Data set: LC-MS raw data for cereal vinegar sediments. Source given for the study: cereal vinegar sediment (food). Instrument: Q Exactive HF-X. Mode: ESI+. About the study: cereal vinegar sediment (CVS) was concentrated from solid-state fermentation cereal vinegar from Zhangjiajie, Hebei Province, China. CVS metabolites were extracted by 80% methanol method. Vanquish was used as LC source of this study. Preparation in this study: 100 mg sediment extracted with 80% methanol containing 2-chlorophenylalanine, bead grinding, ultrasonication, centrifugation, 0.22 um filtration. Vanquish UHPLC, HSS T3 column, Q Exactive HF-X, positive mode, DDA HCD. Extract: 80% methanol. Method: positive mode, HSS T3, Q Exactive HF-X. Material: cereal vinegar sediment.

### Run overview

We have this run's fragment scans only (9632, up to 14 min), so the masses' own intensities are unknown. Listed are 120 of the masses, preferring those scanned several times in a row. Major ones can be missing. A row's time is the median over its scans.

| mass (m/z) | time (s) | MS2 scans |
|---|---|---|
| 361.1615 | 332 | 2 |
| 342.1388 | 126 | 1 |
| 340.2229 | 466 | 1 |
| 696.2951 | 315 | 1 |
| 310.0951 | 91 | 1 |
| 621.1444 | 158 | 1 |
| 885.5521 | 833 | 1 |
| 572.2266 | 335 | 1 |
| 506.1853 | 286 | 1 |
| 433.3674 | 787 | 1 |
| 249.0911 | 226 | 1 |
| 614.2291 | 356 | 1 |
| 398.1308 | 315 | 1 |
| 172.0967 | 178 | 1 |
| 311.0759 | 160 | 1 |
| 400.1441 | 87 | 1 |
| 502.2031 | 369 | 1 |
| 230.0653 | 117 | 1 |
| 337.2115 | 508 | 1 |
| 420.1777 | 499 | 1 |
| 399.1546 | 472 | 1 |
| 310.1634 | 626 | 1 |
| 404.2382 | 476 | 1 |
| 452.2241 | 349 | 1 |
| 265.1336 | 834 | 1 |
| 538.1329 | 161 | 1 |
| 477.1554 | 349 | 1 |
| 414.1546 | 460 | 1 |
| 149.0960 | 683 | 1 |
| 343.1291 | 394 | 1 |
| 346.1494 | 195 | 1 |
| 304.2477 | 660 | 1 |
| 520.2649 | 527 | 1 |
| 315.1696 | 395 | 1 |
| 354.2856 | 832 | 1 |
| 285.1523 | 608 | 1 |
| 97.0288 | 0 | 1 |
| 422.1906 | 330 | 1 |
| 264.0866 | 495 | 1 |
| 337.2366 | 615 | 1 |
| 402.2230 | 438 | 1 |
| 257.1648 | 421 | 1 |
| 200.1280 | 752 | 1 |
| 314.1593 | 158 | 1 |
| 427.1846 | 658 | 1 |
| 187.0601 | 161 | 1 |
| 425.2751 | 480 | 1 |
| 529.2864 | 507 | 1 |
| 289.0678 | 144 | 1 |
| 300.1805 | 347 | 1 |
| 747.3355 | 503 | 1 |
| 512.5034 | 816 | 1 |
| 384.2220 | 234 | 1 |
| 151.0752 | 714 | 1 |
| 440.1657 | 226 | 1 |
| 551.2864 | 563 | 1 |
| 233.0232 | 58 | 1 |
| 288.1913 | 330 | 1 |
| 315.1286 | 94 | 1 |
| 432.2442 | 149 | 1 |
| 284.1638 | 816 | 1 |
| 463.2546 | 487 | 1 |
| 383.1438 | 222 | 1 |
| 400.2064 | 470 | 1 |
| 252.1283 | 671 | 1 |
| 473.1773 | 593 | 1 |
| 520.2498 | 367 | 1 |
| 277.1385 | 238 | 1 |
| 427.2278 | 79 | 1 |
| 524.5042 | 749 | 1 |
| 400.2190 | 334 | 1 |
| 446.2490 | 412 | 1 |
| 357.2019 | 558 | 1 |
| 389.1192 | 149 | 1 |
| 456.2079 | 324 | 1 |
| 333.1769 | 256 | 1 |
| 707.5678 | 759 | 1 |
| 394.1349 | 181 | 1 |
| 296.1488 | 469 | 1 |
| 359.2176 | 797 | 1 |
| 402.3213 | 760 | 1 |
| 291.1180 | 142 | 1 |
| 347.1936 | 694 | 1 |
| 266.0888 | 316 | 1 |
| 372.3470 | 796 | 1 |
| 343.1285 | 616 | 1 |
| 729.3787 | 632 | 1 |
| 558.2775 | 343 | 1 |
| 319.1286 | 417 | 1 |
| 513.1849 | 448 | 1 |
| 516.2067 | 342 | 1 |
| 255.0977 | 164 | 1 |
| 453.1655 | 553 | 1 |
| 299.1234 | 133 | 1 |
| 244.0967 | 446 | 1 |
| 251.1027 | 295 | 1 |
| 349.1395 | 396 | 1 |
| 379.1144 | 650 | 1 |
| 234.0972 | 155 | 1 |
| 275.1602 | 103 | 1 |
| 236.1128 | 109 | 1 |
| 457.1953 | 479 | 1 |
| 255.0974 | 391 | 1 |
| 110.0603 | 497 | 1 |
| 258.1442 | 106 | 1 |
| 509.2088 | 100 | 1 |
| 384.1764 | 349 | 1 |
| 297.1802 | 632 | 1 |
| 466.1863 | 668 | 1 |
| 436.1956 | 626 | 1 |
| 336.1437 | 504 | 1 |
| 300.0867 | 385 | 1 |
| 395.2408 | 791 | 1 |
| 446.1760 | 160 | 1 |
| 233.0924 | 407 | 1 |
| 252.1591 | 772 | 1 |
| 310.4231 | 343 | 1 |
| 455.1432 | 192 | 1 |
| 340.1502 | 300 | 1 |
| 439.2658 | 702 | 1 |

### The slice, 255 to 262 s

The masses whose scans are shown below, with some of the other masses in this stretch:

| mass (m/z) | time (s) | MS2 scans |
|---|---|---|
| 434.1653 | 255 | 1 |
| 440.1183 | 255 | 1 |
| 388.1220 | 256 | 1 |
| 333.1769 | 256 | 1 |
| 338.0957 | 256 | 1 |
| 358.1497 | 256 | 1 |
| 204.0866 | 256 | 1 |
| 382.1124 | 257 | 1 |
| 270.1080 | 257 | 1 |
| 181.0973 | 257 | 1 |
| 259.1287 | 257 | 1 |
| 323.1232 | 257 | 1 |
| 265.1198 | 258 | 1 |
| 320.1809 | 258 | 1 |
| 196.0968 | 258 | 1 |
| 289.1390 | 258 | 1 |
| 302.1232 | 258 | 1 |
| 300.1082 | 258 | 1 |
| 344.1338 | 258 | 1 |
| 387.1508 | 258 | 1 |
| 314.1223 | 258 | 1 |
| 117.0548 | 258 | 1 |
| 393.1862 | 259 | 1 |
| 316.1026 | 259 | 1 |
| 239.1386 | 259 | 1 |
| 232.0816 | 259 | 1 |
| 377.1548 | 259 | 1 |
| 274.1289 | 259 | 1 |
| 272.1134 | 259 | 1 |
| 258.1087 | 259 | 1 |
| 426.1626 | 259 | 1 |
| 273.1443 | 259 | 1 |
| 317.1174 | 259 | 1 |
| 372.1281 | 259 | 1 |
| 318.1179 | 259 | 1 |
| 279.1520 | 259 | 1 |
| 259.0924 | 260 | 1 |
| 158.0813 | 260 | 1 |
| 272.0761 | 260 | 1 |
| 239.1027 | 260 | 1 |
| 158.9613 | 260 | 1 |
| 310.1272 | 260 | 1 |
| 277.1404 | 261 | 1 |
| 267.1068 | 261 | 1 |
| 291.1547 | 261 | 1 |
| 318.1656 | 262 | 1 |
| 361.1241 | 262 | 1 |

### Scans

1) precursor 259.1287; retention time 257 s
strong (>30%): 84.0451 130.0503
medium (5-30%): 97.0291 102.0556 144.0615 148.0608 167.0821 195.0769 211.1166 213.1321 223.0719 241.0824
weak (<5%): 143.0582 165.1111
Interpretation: C11H19N2O5+; most likely C11H18N2O5 as [M+H]+. No structure assigned. Class: Carboxylic acids and derivatives.

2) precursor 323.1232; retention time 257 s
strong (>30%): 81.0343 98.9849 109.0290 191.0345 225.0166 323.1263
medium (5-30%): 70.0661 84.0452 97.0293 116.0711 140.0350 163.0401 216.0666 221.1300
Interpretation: By mass alone: 140.0350 C6H6NO3+, 116.0711 C5H10NO2+, 109.0290 C6H5O2+, 84.0452 C4H6NO+, 81.0343 C5H5O+.

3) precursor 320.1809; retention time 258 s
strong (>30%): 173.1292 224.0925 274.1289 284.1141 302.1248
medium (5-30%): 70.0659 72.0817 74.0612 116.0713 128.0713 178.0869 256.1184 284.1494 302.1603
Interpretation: By mass alone: 173.1292 C8H17N2O2+, 128.0713 C6H10NO2+, 116.0713 C5H10NO2+, 70.0659 C4H8N+.

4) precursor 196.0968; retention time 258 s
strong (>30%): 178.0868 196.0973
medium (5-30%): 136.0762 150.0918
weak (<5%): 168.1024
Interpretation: Assigned product ions: 178.0868 C10H12NO2+, 150.0918 C9H12NO+, 136.0762 C8H10NO+. Ion formula C10H14NO3+; adduct and structure open.

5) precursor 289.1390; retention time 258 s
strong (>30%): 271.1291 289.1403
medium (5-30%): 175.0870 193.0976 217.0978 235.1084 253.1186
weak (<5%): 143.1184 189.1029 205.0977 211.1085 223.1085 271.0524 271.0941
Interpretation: Assigned ions: 271.1291 C12H19N2O5+, 253.1186 C12H17N2O4+, 235.1084 C12H15N2O3+, 217.0978 C12H13N2O2+. C12H21N2O6+; most likely C12H20N2O6 as [M+H]+. No structure assigned. Class: Diazines.
Possible structures for C12H20N2O6 [M+H]+ (probability):
  13% 4-[6-(2,3,4-trihydroxybutyl)pyrazin-2-yl]butane-1,2,3-triol, OCC(O)C(O)Cc1cncc(CC(O)C(O)CO)n1
  9% 1-[5-(3,4-dihydroxybutyl)pyrazin-2-yl]butane-1,2,3,4-tetrol, OCC(O)CCc1cnc(C(O)C(O)C(O)CO)cn1
  6% 4-[5-(2,3,4-trihydroxybutyl)pyrazin-2-yl]butane-1,2,3-triol, OCC(O)C(O)Cc1cnc(CC(O)C(O)CO)cn1 (in silico)
  3% 1-[5-(4,4-dihydroxybutyl)pyrazin-2-yl]butane-1,2,3,4-tetrol, OCC(O)C(O)C(O)c1cnc(CCCC(O)O)cn1
  69% something else

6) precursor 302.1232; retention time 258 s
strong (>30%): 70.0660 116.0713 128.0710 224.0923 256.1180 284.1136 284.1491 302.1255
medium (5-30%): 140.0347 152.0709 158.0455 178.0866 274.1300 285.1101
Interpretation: Mass differences fit H2O to 284.1136, CO to 274.1300, CH2O2 to 256.1180. Assigned ions: 284.1136 C13H18NO6+, 224.0923 C11H14NO4+, 128.0710 C6H10NO2+, 70.0660 C4H8N+. Ion formula C13H20NO7+; adduct and structure open. Class: Carboxylic acids and derivatives.

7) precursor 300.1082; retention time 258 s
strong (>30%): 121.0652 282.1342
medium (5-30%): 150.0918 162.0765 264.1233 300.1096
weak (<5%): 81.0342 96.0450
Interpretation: Ion formula probably C13H18NO7+. This ion alone may not settle the call. Some main peaks are unassigned, so the spectrum may be mixed.

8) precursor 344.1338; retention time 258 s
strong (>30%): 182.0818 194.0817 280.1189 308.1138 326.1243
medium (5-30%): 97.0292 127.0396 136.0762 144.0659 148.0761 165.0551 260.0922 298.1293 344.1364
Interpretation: Mass differences fit H2O to 326.1243, 2 H2O to 308.1138, CH2O2 + H2O to 280.1189, C6H10O5 to 182.0818. Likely N-Fructosyl tyrosine, O=C(O)C(Cc1ccc(O)cc1)NCC1(O)OC(CO)C(O)C1O or a close isomer (C15H21NO8, [M+H]+). Class: Carboxylic acids and derivatives.
Possible structures for C15H21NO8 [M+H]+ (probability):
  27% N-Fructosyl tyrosine, O=C(O)C(Cc1ccc(O)cc1)NCC1(O)OC(CO)C(O)C1O
  15% N-(1-deoxy-fructopyranos-1-yl)-tyrosine betaine, O=C(O)C(Cc1ccc(O)cc1)NCC1(O)OCC(O)C(O)C1O
  3% O=C(O)C(Cc1ccc(O)cc1)NCC(=O)C(O)C(O)C(O)CO
  55% something else

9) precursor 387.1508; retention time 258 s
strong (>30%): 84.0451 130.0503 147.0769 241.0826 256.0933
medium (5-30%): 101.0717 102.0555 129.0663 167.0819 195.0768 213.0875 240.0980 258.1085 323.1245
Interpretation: Peaks explained: 256.0933 C10H14N3O5+, 147.0769 C5H11N2O3+, 130.0503 C5H8NO3+. Ion formula C15H23N4O8+; adduct and structure open.
Possible structures (probability):
  20% Glu-Glu-Gln, NC(=O)CCC(NC(=O)C(CCC(=O)O)NC(=O)C(N)CCC(=O)O)C(=O)O as [M+H-H2O]+
  9% NC(=O)CCC(NC(=O)C(CCC(=O)O)NC(=O)C1CCC(=O)N1)C(=O)O as [M+H]+ (in silico)
  71% something else

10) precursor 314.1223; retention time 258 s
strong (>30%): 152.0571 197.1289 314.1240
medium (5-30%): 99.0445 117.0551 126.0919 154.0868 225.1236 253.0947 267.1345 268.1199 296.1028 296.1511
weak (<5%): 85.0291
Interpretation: By mass alone: 154.0868 C8H12NO2+, 126.0919 C7H12NO+, 117.0551 C5H9O3+, 99.0445 C5H7O2+, 85.0291 C4H5O2+.

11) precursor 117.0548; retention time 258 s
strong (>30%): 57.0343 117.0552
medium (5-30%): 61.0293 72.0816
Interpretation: Mass differences fit C2H4O2 to 57.0343. Peaks explained: 61.0293 C2H5O2+, 57.0343 C3H5O+. C5H9O3+; most likely C5H8O3 as [M+H]+. No structure assigned.

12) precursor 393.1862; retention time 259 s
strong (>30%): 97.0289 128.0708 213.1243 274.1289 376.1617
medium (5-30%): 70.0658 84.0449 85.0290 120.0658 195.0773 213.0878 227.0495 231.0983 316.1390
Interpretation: Ion formula C16H29N2O9+; adduct and structure open.

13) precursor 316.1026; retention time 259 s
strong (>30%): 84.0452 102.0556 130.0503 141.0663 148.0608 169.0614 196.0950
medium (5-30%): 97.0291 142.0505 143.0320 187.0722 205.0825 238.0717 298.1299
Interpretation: Assigned product ions: 148.0608 C5H10NO4+, 130.0503 C5H8NO3+, 102.0556 C4H8NO2+. Ion formula probably C13H18NO8+.

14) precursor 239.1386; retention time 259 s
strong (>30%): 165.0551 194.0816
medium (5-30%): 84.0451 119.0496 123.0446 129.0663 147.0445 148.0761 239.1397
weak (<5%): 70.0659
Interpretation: Mass differences fit C2H7N to 194.0816, C3H9NO2 to 148.0761. Peaks explained: 194.0816 C10H12NO3+, 165.0551 C9H9O3+. [M+H]+ of C12H18N2O3; a weak lead is NCCCNC(Cc1ccc(O)cc1)C(=O)O or something close to it. Class: Carboxylic acids and derivatives.
Possible structures for C12H18N2O3 [M+H]+ (probability):
  49% NCCCNC(Cc1ccc(O)cc1)C(=O)O
  51% something else

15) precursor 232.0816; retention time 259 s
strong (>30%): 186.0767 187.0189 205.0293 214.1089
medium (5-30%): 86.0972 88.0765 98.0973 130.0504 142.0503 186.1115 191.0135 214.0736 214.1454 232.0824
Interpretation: Mass differences fit CH2O2 to 186.0767. Assigned product ions: 186.0767 C8H12NO4+, 142.0503 C6H8NO3+, 130.0504 C5H8NO3+, 98.0973 C6H12N+, 88.0765 C4H10NO+, 86.0972 C5H12N+. Ion formula probably C9H14NO6+.

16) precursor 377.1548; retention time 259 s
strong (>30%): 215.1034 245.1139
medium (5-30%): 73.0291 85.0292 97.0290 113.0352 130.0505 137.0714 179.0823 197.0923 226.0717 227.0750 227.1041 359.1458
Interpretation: Mass differences fit H2O to 359.1458, C5H8O4 to 245.1139, C6H10O5 to 215.1034, C6H12O6 to 197.0923. C15H25N2O9+; most likely C15H24N2O9 as [M+H]+. No structure assigned.

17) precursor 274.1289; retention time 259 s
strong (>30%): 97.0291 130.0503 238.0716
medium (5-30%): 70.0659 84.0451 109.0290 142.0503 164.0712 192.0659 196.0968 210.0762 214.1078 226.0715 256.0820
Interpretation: Assigned ions: 142.0503 C6H8NO3+, 130.0503 C5H8NO3+, 97.0291 C5H5O2+. Ion formula probably C12H20NO6+.

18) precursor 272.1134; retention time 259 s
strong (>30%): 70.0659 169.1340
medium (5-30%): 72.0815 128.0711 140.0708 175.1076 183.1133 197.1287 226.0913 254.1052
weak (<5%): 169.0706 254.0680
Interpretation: Ion formula probably C12H18NO6+. Possibly formed in the source.

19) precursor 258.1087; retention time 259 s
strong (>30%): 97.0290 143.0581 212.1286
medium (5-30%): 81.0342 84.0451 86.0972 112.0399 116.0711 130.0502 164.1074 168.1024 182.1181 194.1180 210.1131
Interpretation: Fragment formulas: 168.1024 C9H14NO2+, 116.0711 C5H10NO2+, 112.0399 C5H6NO2+, 97.0290 C5H5O2+, 86.0972 C5H12N+, 84.0451 C4H6NO+. Ion formula probably C10H16N3O5+.

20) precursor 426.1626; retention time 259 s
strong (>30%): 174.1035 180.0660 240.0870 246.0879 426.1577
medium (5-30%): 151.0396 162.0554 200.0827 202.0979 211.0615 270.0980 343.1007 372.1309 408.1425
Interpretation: By mass alone: 174.1035 C10H12N3+.

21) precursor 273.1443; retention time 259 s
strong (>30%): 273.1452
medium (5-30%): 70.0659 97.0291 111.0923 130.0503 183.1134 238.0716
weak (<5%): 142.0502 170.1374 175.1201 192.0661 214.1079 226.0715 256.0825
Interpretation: Mass differences fit C6H10O5 to 111.0923, C8H13NO5 to 70.0659. Ion formula probably C12H21N2O5+. This ion alone may not settle the call.

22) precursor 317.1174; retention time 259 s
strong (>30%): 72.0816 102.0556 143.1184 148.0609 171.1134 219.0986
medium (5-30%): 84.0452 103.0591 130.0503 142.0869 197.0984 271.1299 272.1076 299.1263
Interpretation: By mass alone: 171.1134 C8H15N2O2+, 148.0609 C5H10NO4+, 143.1184 C7H15N2O+, 102.0556 C4H8NO2+, 72.0816 C4H10N+.

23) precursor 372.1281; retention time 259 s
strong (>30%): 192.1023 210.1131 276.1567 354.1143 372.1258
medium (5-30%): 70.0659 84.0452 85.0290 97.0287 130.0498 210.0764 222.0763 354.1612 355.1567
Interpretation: Mass differences fit C6H10O5 to 210.0764. Fragments: 222.0763 C11H12NO4+, 210.1131 C11H16NO3+, 192.1023 C11H14NO2+, 85.0290 C4H5O2+, 84.0452 C4H6NO+, 70.0659 C4H8N+. C16H22NO9+; most likely C16H21NO9 as [M+H]+. No structure assigned.

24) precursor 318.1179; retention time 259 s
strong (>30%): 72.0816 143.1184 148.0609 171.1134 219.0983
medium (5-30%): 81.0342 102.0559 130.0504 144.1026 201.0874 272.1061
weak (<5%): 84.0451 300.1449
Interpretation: By mass alone: 171.1134 C8H15N2O2+, 144.1026 C7H14NO2+, 143.1184 C7H15N2O+, 130.0504 C5H8NO3+, 72.0816 C4H10N+.

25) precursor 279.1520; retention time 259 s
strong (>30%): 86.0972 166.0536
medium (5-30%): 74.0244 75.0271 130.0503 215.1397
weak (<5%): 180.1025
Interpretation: By mass alone: 86.0972 C5H12N+, 74.0244 C2H4NO2+.

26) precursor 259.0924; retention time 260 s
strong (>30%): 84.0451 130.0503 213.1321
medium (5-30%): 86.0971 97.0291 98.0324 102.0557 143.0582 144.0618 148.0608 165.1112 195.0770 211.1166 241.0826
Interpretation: Mass differences fit H2O to 241.0826, C5H7NO3 to 130.0503. Peaks explained: 241.0826 C10H13N2O5+, 148.0608 C5H10NO4+, 130.0503 C5H8NO3+, 84.0451 C4H6NO+. C10H15N2O6+; most likely C10H14N2O6 as [M+H]+. No structure assigned. Class: Carboxylic acids and derivatives.
Possible structures (probability):
  20% O=C(O)CCC1N=C(O)C(CCC(=O)O)N=C1O as [M+H]+
  8% PyroGlu-Glu, O=C(O)CCC(NC(=O)C1CCC(=O)N1)C(=O)O as [M+H]+
  6% .gamma.-Glutamyl-L-glutamic Acid, NC(CCC(=O)NC(CCC(=O)O)C(=O)O)C(=O)O as [M+H-H2O]+
  66% something else

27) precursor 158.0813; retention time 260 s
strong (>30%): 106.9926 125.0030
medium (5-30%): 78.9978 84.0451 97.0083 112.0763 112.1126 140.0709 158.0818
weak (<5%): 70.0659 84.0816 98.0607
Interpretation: Mass differences fit CH2O2 to 112.0763. Assigned ions: 140.0709 C7H10NO2+, 112.0763 C6H10NO+. Ion formula C7H12NO3+; adduct and structure open. Some main peaks are unassigned, so the spectrum may be mixed.

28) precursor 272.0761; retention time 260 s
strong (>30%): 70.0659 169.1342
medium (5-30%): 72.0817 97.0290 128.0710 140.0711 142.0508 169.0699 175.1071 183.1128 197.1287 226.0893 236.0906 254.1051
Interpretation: Ion formula probably C11H14NO7+. A better scan would help confirm this.

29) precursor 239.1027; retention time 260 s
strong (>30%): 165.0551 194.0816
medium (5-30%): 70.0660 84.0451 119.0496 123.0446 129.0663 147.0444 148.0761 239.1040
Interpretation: Fragment formulas: 194.0816 C10H12NO3+, 165.0551 C9H9O3+, 148.0761 C9H10NO+, 147.0444 C9H7O2+, 123.0446 C7H7O2+, 84.0451 C4H6NO+. C11H15N2O4+; most likely C11H14N2O4 as [M+H]+. No structure assigned. Class: Carboxylic acids and derivatives.

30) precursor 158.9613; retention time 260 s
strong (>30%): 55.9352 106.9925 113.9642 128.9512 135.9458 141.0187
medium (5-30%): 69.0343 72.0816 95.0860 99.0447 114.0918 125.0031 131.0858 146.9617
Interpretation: Reads as salt cluster ion. A better scan would help confirm this.

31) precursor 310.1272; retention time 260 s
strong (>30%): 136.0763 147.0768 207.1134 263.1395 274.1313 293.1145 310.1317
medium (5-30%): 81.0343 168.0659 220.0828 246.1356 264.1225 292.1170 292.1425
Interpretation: Mass differences fit H2O to 292.1170, CH2O2 to 264.1225. By mass alone: 168.0659 C8H10NO3+, 147.0768 C5H11N2O3+, 136.0763 C8H10NO+, 81.0343 C5H5O+. Candidate ion formulas, none certain: C14H17N5NaO2+, score 0.11.

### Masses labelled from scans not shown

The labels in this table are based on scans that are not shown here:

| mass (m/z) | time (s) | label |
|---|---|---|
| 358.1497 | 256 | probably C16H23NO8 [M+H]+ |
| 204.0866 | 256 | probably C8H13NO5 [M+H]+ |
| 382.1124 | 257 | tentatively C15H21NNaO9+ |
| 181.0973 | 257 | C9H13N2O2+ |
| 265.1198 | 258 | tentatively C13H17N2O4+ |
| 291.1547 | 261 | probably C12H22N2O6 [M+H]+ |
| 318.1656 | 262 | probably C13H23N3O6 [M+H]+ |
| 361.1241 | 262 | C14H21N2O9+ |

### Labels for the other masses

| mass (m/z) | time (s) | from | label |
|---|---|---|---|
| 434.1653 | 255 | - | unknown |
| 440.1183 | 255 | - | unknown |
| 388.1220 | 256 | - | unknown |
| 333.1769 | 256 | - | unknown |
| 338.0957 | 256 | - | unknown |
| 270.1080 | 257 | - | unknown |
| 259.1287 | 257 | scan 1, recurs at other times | probably C11H18N2O5 [M+H]+ (perhaps background, or a peak's tail) |
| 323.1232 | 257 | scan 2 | unknown |
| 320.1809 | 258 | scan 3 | unknown |
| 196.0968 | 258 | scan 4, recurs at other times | C10H14NO3+ (perhaps background, or a peak's tail) |
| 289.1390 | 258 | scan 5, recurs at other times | probably C12H20N2O6 [M+H]+ (perhaps background, or a peak's tail) |
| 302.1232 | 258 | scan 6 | C13H20NO7+ |
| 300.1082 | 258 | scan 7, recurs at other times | tentatively C13H18NO7+ (the spectrum may be mixed) (perhaps background, or a peak's tail) |
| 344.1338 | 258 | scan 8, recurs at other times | likely N-Fructosyl tyrosine or an isomer, C15H21NO8 [M+H]+ (perhaps background, or a peak's tail) |
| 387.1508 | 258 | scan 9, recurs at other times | C15H23N4O8+ (perhaps background, or a peak's tail) |
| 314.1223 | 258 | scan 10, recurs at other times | unknown (perhaps background, or a peak's tail) |
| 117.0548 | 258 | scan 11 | probably C5H8O3 [M+H]+ |
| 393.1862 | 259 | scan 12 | C16H29N2O9+ |
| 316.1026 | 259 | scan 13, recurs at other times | tentatively C13H18NO8+ (perhaps background, or a peak's tail) |
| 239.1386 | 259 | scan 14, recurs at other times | tentatively NCCCNC(Cc1ccc(O)cc1)C(=O)O or an isomer, C12H18N2O3 [M+H]+ (perhaps background, or a peak's tail) |
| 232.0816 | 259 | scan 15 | tentatively C9H14NO6+ |
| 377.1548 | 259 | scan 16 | probably C15H24N2O9 [M+H]+ |
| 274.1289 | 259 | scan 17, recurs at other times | tentatively C12H20NO6+ (perhaps background, or a peak's tail) |
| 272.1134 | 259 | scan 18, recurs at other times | tentatively C12H18NO6+ (perhaps background, or a peak's tail) |
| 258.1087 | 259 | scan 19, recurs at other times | tentatively C10H16N3O5+ (perhaps background, or a peak's tail) |
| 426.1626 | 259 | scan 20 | unknown |
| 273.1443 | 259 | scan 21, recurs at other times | tentatively C12H21N2O5+ (perhaps background, or a peak's tail) |
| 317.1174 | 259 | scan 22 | unknown |
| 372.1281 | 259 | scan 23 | probably C16H21NO9 [M+H]+ |
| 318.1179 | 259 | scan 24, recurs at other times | unknown (perhaps background, or a peak's tail) |
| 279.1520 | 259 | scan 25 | unknown |
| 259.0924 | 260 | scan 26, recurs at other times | probably C10H14N2O6 [M+H]+ (perhaps background, or a peak's tail) |
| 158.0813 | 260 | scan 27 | probably C7H12NO3+ (the spectrum may be mixed) |
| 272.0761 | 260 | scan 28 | tentatively C11H14NO7+ |
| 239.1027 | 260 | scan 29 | probably C11H14N2O4 [M+H]+ |
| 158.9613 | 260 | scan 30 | probably a salt cluster ion |
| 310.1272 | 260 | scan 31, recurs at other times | unknown (perhaps background, or a peak's tail) |
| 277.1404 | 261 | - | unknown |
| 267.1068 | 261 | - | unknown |